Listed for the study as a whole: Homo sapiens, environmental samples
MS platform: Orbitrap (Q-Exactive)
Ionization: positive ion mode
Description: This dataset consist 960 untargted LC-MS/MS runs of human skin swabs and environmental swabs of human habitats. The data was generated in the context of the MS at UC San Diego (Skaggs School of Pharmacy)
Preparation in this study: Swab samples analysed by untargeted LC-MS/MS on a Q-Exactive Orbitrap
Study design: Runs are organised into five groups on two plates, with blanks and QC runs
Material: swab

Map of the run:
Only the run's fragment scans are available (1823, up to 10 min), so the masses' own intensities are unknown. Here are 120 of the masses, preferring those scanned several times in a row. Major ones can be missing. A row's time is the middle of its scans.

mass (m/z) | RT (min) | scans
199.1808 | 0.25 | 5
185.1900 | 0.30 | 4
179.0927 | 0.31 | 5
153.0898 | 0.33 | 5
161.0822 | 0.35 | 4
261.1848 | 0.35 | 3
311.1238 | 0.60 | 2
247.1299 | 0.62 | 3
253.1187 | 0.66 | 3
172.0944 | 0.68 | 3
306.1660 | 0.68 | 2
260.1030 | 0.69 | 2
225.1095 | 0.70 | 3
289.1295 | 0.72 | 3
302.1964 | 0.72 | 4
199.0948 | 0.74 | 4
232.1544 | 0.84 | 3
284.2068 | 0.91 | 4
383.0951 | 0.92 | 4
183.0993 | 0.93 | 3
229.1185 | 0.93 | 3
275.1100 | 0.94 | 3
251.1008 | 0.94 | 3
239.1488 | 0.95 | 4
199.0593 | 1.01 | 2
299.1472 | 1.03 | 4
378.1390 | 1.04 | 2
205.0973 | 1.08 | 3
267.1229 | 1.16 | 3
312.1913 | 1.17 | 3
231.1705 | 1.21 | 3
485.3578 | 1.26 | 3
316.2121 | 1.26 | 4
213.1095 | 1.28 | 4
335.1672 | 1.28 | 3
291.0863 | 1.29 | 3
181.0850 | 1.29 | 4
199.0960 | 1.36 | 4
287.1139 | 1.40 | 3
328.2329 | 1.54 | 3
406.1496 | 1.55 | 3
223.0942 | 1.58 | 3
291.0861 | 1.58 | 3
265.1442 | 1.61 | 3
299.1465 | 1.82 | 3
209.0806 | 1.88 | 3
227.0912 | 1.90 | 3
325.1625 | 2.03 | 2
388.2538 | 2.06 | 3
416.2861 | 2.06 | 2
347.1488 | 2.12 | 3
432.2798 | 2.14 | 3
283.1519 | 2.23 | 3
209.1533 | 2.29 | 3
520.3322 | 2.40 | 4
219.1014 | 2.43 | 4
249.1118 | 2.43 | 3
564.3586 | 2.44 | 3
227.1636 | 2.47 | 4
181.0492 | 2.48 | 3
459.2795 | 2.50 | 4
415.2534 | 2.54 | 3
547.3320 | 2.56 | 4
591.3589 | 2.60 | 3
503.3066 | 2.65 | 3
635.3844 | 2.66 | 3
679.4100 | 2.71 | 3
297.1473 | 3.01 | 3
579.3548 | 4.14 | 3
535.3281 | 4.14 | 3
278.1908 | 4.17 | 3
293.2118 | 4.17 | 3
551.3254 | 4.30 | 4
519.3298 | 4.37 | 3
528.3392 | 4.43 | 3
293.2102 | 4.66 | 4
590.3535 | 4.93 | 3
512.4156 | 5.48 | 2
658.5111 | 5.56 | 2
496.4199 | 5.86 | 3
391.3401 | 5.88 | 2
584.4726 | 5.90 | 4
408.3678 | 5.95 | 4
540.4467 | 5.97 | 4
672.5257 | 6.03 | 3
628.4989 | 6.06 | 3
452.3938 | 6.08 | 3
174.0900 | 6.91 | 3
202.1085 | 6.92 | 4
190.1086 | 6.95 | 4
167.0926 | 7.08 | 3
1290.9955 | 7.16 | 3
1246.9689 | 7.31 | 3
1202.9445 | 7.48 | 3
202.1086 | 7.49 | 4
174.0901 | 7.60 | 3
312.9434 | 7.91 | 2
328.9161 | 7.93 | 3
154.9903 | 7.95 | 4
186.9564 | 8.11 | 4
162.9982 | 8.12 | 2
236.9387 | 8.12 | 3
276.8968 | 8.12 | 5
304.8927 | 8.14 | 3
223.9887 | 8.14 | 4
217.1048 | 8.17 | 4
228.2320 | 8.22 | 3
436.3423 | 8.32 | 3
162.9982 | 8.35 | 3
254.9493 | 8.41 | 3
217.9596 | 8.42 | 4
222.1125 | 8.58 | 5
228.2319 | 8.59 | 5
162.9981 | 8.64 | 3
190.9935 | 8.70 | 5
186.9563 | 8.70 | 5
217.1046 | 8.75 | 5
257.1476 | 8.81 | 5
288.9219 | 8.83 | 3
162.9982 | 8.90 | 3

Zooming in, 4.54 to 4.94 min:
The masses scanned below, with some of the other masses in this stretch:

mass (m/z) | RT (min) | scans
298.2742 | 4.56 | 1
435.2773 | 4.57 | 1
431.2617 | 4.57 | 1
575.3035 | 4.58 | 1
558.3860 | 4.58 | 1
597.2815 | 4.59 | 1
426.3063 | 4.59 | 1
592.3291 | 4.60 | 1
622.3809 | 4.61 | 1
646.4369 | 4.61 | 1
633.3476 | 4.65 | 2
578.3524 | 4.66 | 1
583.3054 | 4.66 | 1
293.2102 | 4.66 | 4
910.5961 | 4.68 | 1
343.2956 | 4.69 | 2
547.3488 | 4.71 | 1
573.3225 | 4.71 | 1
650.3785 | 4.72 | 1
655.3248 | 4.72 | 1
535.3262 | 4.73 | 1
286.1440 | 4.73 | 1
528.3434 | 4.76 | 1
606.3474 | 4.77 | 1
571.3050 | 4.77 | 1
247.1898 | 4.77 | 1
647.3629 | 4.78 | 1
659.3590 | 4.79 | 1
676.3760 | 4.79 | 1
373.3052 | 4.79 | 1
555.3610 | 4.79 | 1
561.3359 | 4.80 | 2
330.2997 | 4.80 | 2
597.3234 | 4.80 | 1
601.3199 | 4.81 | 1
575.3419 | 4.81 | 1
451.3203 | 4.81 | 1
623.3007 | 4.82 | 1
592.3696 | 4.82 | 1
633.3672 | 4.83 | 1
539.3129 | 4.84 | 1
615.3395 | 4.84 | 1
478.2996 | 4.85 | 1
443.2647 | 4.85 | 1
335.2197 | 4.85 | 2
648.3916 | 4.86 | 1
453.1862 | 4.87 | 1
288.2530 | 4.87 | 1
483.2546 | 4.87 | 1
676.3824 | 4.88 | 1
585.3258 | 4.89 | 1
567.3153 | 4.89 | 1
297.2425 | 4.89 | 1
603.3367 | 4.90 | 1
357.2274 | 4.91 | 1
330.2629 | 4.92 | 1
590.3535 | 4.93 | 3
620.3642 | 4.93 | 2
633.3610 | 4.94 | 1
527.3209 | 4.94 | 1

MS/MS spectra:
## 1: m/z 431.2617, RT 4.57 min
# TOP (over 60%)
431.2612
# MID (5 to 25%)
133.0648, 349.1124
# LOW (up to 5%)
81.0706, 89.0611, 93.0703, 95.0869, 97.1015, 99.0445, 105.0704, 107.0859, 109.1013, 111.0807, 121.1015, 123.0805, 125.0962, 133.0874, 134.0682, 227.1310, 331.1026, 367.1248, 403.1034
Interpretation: Composition C20H40NaO8+; not identified further. This ion alone may not settle the call.

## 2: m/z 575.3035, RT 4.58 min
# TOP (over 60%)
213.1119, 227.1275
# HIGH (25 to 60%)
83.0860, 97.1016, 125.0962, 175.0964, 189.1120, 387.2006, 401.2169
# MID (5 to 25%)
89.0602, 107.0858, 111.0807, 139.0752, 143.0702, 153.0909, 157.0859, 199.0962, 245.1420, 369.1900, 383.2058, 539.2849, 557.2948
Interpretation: Ion formula probably C28H47O12+.
Assigned peaks:
- 557.2948 C28H45O11+ (H2O lost)
- 539.2849 C28H43O10+ (2 H2O lost)
- 401.2169 C20H33O8+
- 387.2006 C19H31O8+
- 383.2058 C20H31O7+
- 369.1900 C19H29O7+
- 227.1275 C12H19O4+
- 213.1119 C11H17O4+
- 199.0962 C10H15O4+
- 189.1120 C9H17O4+
- 175.0964 C8H15O4+
- 157.0859 C8H13O3+
- 153.0909 C9H13O2+
- 143.0702 C7H11O3+
- 139.0752 C8H11O2+
- 125.0962 C8H13O+
- 111.0807 C7H11O+
- 107.0858 C8H11+
- 97.1016 C7H13+
- 89.0602 C4H9O2+
- 83.0860 C6H11+

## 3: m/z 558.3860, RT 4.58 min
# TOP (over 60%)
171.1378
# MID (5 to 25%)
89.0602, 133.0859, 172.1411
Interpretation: Likely CCCCCCCC(=O)OCCOCCOCCOCCOCCOCCOCCOCCOCCO (C26H52O11, [M+NH4]+). Likely class: Fatty Acyls.
Assigned peaks:
- 171.1378 C10H19O2+
- 89.0602 C4H9O2+
Chance of each structure for C26H52O11 [M+NH4]+:
- CCCCCCCC(=O)OCCOCCOCCOCCOCCOCCOCCOCCOCCO: 0.74
- CCCCC(CC)C(=O)OCCOCCOCCOCCOCCOCCOCCOCCOCCO: 0.05
- other: 0.21

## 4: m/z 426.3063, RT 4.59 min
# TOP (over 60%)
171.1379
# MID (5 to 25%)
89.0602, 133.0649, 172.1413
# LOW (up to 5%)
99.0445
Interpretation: Tentatively CCCCCCCC(=O)OCCOCCOCCOCCOCCOCCO (C20H40O8, [M+NH4]+). Likely class: Fatty Acyls.
Assigned peaks:
- 171.1379 C10H19O2+
- 133.0649 C9H9O+
- 99.0445 C5H7O2+
- 89.0602 C4H9O2+
Chance of each structure for C20H40O8 [M+NH4]+:
- CCCCCCCC(=O)OCCOCCOCCOCCOCCOCCO: 0.51
- other: 0.49

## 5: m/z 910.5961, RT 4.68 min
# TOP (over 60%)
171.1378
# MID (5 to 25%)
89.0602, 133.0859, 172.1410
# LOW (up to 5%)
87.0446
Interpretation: Ion formula probably C42H88NO19+.
Assigned peaks:
- 171.1378 C10H19O2+
- 89.0602 C4H9O2+
- 87.0446 C4H7O2+
Chance of each structure for C42H84O19 [M+NH4]+:
- CCCCCCCC(=O)OCCOCCOCCOCCOCCOCCOCCOCCOCCOCCOCCOCCOCCOCCOCCOCCOCCO: 0.24
- CCCCC(CC)C(=O)OCCOCCOCCOCCOCCOCCOCCOCCOCCOCCOCCOCCOCCOCCOCCOCCOCCO (in silico): 0.04
- other: 0.72

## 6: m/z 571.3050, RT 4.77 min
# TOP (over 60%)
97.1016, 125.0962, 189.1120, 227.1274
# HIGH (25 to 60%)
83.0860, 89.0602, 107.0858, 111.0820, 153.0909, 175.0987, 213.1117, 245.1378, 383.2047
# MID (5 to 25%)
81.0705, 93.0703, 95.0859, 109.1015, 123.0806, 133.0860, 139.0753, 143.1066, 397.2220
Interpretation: Fragments with one fitting formula: 109.1015 C8H13+, 107.0858 C8H11+, 97.1016 C7H13+, 95.0859 C7H11+, 93.0703 C7H9+, 89.0602 C4H9O2+, 83.0860 C6H11+, 81.0705 C6H9+. No formula scored well. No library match.

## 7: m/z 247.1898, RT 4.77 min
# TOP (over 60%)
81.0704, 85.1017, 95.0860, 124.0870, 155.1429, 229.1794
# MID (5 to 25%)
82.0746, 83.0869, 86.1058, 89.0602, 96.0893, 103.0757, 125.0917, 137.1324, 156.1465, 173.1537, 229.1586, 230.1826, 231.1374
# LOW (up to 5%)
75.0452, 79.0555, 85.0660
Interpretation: Composition C13H27O4+; not identified further.
Assigned peaks:
- 229.1794 C13H25O3+ (H2O lost)
- 173.1537 C10H21O2+ (C3H6O2 lost)
- 155.1429 C10H19O+ (C3H8O3 lost)
- 137.1324 C10H17+
- 103.0757 C5H11O2+
- 95.0860 C7H11+
- 89.0602 C4H9O2+
- 85.1017 C6H13+
- 81.0704 C6H9+

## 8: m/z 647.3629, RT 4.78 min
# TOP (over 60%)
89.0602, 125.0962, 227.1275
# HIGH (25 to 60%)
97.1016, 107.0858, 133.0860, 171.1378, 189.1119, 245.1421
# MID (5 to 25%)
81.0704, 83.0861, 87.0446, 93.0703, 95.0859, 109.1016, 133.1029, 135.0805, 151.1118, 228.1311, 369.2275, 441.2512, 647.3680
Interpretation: Ion formula probably C32H55O13+. This ion alone may not settle the call.
Assigned peaks:
- 647.3680 C32H55O13+ precursor
- 441.2512 C23H37O8+
- 369.2275 C20H33O6+
- 227.1275 C12H19O4+
- 189.1119 C9H17O4+
- 171.1378 C10H19O2+
- 151.1118 C10H15O+
- 135.0805 C9H11O+
- 125.0962 C8H13O+
- 109.1016 C8H13+
- 107.0858 C8H11+
- 97.1016 C7H13+
- 95.0859 C7H11+
- 93.0703 C7H9+
- 89.0602 C4H9O2+
- 87.0446 C4H7O2+
- 83.0861 C6H11+
- 81.0704 C6H9+

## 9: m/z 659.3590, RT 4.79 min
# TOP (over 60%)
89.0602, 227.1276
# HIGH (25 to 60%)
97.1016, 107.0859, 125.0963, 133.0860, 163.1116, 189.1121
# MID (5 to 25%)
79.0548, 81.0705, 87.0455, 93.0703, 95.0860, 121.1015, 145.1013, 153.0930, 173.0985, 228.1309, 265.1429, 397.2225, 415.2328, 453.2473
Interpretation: Ion formula probably C31H56NaO13+. The call may need more than this one scan.
Assigned peaks:
- 453.2473 C22H38NaO8+
- 227.1276 C12H19O4+
- 189.1121 C9H17O4+
- 163.1116 C11H15O+
- 145.1013 C11H13+
- 125.0963 C8H13O+
- 121.1015 C9H13+
- 107.0859 C8H11+
- 97.1016 C7H13+
- 95.0860 C7H11+
- 93.0703 C7H9+
- 89.0602 C4H9O2+
- 81.0705 C6H9+
- 79.0548 C6H7+

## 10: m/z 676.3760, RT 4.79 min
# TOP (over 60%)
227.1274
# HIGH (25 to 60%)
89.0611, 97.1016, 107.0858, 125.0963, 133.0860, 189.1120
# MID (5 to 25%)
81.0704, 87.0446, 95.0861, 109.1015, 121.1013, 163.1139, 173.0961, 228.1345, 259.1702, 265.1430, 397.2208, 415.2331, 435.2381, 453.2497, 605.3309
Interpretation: Fragments with one fitting formula: 121.1013 C9H13+, 109.1015 C8H13+, 107.0858 C8H11+, 97.1016 C7H13+, 95.0861 C7H11+, 87.0446 C4H7O2+, 81.0704 C6H9+. No formula scored well. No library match.

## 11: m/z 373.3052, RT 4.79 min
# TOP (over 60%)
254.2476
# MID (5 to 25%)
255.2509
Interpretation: [M+H]+ of C20H40N2O4; a weak lead is CCCCCCCCCCCCCC(=O)NCCN(CCO)CC(=O)O or something close to it. Likely class: Carboxylic acids and derivatives.
Assigned peaks:
- 254.2476 C16H32NO+

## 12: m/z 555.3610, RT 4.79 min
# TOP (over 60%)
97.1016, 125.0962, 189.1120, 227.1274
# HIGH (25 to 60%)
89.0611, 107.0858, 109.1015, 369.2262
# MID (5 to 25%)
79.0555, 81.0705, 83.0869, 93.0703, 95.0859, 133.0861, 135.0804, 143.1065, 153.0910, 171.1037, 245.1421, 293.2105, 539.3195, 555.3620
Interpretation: Fragments with one fitting formula: 109.1015 C8H13+, 107.0858 C8H11+, 97.1016 C7H13+, 95.0859 C7H11+, 93.0703 C7H9+, 81.0705 C6H9+. No formula scored well. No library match.

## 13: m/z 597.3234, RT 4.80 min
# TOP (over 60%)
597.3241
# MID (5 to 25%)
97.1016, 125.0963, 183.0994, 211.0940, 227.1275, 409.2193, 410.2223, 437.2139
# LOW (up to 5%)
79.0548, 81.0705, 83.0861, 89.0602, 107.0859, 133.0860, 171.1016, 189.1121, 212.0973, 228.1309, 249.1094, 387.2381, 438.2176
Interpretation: Ion formula probably C29H50NaO11+.
Assigned peaks:
- 597.3241 C29H50NaO11+ precursor
- 437.2139 C21H34NaO8+
- 409.2193 C20H34NaO7+
- 249.1094 C12H18NaO4+
- 227.1275 C12H19O4+
- 211.0940 C9H16NaO4+
- 189.1121 C9H17O4+
- 183.0994 C8H16NaO3+
- 171.1016 C9H15O3+
- 125.0963 C8H13O+
- 107.0859 C8H11+
- 97.1016 C7H13+
- 89.0602 C4H9O2+
- 83.0861 C6H11+
- 81.0705 C6H9+
- 79.0548 C6H7+

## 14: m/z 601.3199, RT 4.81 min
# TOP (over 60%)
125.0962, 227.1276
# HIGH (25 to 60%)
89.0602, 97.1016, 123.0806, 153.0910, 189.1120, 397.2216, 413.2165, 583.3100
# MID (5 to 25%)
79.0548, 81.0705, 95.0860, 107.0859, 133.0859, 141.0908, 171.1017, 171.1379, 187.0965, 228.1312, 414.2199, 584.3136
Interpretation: Likely formula C30H48O12 ([M+H]+, ion C30H49O12+). A better scan would help confirm this.
Assigned peaks:
- 583.3100 C30H47O11+ (H2O lost)
- 413.2165 C21H33O8+
- 397.2216 C21H33O7+
- 227.1276 C12H19O4+
- 189.1120 C9H17O4+
- 187.0965 C9H15O4+
- 171.1379 C10H19O2+
- 171.1017 C9H15O3+
- 153.0910 C9H13O2+
- 141.0908 C8H13O2+
- 125.0962 C8H13O+
- 123.0806 C8H11O+
- 107.0859 C8H11+
- 97.1016 C7H13+
- 95.0860 C7H11+
- 89.0602 C4H9O2+
- 81.0705 C6H9+
- 79.0548 C6H7+

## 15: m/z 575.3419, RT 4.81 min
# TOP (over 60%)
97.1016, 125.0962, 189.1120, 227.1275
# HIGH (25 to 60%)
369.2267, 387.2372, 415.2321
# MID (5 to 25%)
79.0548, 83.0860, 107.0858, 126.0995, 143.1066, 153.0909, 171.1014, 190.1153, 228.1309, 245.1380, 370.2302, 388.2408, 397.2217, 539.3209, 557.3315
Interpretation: Ion formula probably C29H51O11+.
Assigned peaks:
- 557.3315 C29H49O10+ (H2O lost)
- 539.3209 C29H47O9+ (2 H2O lost)
- 415.2321 C21H35O8+
- 397.2217 C21H33O7+
- 387.2372 C20H35O7+
- 369.2267 C20H33O6+
- 245.1380 C12H21O5+
- 227.1275 C12H19O4+
- 189.1120 C9H17O4+
- 171.1014 C9H15O3+
- 153.0909 C9H13O2+
- 143.1066 C8H15O2+
- 125.0962 C8H13O+
- 107.0858 C8H11+
- 97.1016 C7H13+
- 83.0860 C6H11+
- 79.0548 C6H7+

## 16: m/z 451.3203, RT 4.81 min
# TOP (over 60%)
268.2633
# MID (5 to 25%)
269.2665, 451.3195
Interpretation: Likely formula C22H46N2O5S ([M+H]+, ion C22H47N2O5S+).
Assigned peaks:
- 451.3195 C22H47N2O5S+ precursor
- 268.2633 C17H34NO+
Chance of each structure for C22H46N2O5S [M+H]+:
- CCCCCCCCCCCCCC(=O)NCCC[N+](C)(C)CC(O)CS(=O)(=O)[O-]: 0.49
- other: 0.51

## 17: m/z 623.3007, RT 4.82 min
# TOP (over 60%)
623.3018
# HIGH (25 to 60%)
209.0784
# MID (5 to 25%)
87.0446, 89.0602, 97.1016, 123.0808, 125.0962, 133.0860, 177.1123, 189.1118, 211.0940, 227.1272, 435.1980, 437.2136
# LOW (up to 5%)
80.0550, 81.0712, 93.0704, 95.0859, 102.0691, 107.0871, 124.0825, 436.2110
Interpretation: Comes out with scan 14, and the two masses fit one molecule, C30H48O12, as [M+H]+ there and [M+Na]+ here. The ion is then C30H48NaO12+.
Assigned peaks:
- 623.3018 C30H48NaO12+ precursor
- 437.2136 C21H34NaO8+
- 436.2110 C23H32O8+•
- 435.1980 C21H32NaO8+
- 227.1272 C12H19O4+
- 211.0940 C9H16NaO4+
- 209.0784 C9H14NaO4+
- 189.1118 C9H17O4+
- 177.1123 C8H17O4+
- 125.0962 C8H13O+
- 123.0808 C8H11O+
- 97.1016 C7H13+
- 95.0859 C7H11+
- 93.0704 C7H9+
- 89.0602 C4H9O2+
- 87.0446 C4H7O2+

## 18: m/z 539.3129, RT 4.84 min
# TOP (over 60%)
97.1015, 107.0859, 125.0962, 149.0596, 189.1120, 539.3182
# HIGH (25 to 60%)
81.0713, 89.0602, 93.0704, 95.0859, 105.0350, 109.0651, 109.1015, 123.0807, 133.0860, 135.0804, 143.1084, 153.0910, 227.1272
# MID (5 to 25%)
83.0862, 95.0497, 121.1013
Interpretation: Fragments with one fitting formula: 121.1013 C9H13+, 109.1015 C8H13+, 109.0651 C7H9O+, 107.0859 C8H11+, 97.1015 C7H13+, 95.0859 C7H11+, 95.0497 C6H7O+, 93.0704 C7H9+, 89.0602 C4H9O2+, 83.0862 C6H11+. No formula scored well. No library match.

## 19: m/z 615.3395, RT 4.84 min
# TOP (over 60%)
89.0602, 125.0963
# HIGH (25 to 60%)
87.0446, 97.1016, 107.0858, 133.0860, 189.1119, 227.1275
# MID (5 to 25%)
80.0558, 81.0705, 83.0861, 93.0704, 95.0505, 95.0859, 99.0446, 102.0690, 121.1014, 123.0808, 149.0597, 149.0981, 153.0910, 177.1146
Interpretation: Fragments with one fitting formula: 123.0808 C8H11O+, 121.1014 C9H13+, 107.0858 C8H11+, 99.0446 C5H7O2+, 97.1016 C7H13+, 95.0859 C7H11+, 93.0704 C7H9+, 89.0602 C4H9O2+, 87.0446 C4H7O2+, 83.0861 C6H11+, 81.0705 C6H9+. Formula candidates: C31H51O12+ 0.13. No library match.

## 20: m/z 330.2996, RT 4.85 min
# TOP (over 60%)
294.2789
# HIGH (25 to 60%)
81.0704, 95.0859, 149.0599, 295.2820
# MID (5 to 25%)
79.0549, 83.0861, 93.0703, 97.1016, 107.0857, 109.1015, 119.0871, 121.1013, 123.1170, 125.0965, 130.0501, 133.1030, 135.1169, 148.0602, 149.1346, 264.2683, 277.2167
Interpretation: Ion formula probably C19H40NO3+.
Assigned peaks:
- 294.2789 C19H36NO+ (2 H2O lost)
- 264.2683 C18H34N+
- 135.1169 C10H15+
- 125.0965 C8H13O+
- 123.1170 C9H15+
- 121.1013 C9H13+
- 109.1015 C8H13+
- 107.0857 C8H11+
- 97.1016 C7H13+
- 95.0859 C7H11+
- 93.0703 C7H9+
- 83.0861 C6H11+
- 81.0704 C6H9+
- 79.0549 C6H7+

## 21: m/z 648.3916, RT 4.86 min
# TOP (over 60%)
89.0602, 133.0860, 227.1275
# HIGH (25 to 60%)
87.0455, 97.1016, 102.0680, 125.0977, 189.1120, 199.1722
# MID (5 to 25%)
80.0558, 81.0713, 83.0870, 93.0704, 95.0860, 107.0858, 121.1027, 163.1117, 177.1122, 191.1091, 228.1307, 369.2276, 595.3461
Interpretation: Likely formula C32H54O12 ([M+NH4]+, ion C32H58NO12+). A better scan would help confirm this.
Assigned peaks:
- 595.3461 C32H51O10+ (2 H2O + NH3 lost)
- 369.2276 C20H33O6+
- 227.1275 C12H19O4+
- 189.1120 C9H17O4+
- 177.1122 C8H17O4+
- 163.1117 C11H15O+
- 107.0858 C8H11+
- 97.1016 C7H13+
- 95.0860 C7H11+
- 93.0704 C7H9+
- 89.0602 C4H9O2+

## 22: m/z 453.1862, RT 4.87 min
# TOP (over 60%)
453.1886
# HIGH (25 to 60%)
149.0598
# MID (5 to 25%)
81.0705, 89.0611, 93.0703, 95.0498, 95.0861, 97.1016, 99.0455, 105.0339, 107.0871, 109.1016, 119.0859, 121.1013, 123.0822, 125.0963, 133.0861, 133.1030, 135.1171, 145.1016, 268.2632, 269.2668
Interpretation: Fragments with one fitting formula: 145.1016 C11H13+, 135.1171 C10H15+, 121.1013 C9H13+, 119.0859 C9H11+, 109.1016 C8H13+, 97.1016 C7H13+, 95.0861 C7H11+, 95.0498 C6H7O+, 93.0703 C7H9+, 81.0705 C6H9+. No formula scored well. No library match.

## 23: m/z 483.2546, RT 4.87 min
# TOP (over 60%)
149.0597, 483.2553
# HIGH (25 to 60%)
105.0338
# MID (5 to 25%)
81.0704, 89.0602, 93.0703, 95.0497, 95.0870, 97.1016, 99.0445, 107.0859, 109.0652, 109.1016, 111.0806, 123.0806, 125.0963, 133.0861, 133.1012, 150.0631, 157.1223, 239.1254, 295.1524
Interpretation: Ion formula probably C23H40NaO9+. This ion alone may not settle the call.
Assigned peaks:
- 483.2553 C23H40NaO9+ precursor
- 295.1524 C14H24NaO5+
- 239.1254 C11H20NaO4+
- 157.1223 C9H17O2+
- 149.0597 C9H9O2+
- 125.0963 C8H13O+
- 123.0806 C8H11O+
- 111.0806 C7H11O+
- 109.1016 C8H13+
- 109.0652 C7H9O+
- 107.0859 C8H11+
- 105.0338 C7H5O+
- 99.0445 C5H7O2+
- 97.1016 C7H13+
- 95.0497 C6H7O+
- 93.0703 C7H9+
- 89.0602 C4H9O2+
- 81.0704 C6H9+

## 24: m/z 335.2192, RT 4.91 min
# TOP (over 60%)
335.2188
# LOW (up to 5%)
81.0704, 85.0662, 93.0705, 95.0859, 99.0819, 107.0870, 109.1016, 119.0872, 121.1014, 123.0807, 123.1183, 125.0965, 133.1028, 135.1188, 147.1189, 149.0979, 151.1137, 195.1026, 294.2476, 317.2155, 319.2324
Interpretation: Fragments with one fitting formula: 125.0965 C8H13O+, 121.1014 C9H13+, 109.1016 C8H13+, 95.0859 C7H11+, 93.0705 C7H9+, 81.0704 C6H9+. No formula scored well. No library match.

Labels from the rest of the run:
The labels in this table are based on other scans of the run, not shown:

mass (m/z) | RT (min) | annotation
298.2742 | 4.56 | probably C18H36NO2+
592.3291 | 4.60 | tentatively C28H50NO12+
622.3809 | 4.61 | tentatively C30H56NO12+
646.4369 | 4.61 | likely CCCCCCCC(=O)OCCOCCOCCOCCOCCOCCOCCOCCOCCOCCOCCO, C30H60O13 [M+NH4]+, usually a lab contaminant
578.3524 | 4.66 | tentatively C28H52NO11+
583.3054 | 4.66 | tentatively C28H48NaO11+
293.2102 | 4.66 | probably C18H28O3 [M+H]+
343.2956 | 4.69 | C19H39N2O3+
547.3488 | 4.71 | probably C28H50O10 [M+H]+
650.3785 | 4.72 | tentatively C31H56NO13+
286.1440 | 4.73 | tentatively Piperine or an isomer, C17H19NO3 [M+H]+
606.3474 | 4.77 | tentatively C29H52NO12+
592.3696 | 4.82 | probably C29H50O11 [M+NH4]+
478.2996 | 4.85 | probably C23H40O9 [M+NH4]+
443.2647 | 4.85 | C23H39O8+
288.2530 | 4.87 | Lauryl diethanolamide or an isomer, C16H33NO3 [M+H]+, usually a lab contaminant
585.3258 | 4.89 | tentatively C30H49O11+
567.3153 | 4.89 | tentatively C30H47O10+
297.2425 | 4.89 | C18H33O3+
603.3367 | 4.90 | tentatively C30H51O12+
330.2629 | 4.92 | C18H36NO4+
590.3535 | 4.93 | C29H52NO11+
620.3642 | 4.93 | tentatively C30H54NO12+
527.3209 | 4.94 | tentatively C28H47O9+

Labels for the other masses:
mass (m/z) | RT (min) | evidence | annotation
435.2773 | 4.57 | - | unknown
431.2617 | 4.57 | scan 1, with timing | probably [M+Na]+ of the molecule that gives 426.3063 (tentatively CCCCCCCC(=O)OCCOCCOCCOCCOCCOCCO), usually a lab contaminant
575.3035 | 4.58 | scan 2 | tentatively C28H47O12+
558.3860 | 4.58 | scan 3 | likely CCCCCCCC(=O)OCCOCCOCCOCCOCCOCCOCCOCCOCCO, C26H52O11 [M+NH4]+, usually a lab contaminant
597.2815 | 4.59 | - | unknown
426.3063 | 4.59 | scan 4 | tentatively CCCCCCCC(=O)OCCOCCOCCOCCOCCOCCO, C20H40O8 [M+NH4]+, usually a lab contaminant
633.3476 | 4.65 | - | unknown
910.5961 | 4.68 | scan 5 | tentatively C42H88NO19+, in a PEG-type series, so probably a contaminant
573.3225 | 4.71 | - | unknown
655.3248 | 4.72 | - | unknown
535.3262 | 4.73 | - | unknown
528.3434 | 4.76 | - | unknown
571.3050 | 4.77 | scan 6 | unknown
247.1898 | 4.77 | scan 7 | C13H27O4+
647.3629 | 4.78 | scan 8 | tentatively C32H55O13+
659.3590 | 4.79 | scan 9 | tentatively C31H56NaO13+
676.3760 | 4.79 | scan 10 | unknown
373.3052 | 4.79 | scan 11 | tentatively CCCCCCCCCCCCCC(=O)NCCN(CCO)CC(=O)O or an isomer, C20H40N2O4 [M+H]+, usually a lab contaminant
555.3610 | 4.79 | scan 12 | unknown
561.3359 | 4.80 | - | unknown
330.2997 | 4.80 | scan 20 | tentatively C19H40NO3+
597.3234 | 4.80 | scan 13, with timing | probably [M+Na]+ of the molecule that gives 592.3696 (C29H50O11)
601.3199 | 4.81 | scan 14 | probably C30H48O12 [M+H]+
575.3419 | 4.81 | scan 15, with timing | probably [M+H]+ of the molecule that gives 592.3696 (C29H50O11)
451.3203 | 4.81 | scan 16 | probably C22H46N2O5S [M+H]+
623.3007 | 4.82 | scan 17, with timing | probably [M+Na]+ of the molecule that gives 601.3199 (C30H48O12)
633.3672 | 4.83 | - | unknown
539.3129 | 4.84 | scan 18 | unknown
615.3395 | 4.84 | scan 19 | unknown
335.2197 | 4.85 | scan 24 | unknown
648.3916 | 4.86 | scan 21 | probably C32H54O12 [M+NH4]+
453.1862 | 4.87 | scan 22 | unknown
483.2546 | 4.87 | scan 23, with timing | probably [M+Na]+ of the molecule that gives 478.2996 (C23H40O9)
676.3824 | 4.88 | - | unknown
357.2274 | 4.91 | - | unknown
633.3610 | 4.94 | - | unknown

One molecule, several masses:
- At 4.59 min, 2 masses probably come from one molecule, tentatively CCCCCCCC(=O)OCCOCCOCCOCCOCCOCCO (C20H40O8), usually a lab contaminant: 426.3063 [M+NH4]+ and 431.2617 [M+Na]+.
- At 4.81 min, 2 masses probably come from one molecule, C30H48O12: 601.3199 [M+H]+ and 623.3007 [M+Na]+.
- At 4.82 min, 3 masses probably come from one molecule, C29H50O11: 592.3696 [M+NH4]+, 575.3419 [M+H]+ and 597.3234 [M+Na]+.
- At 4.85 min, 2 masses probably come from one molecule, C23H40O9: 478.2996 [M+NH4]+ and 483.2546 [M+Na]+.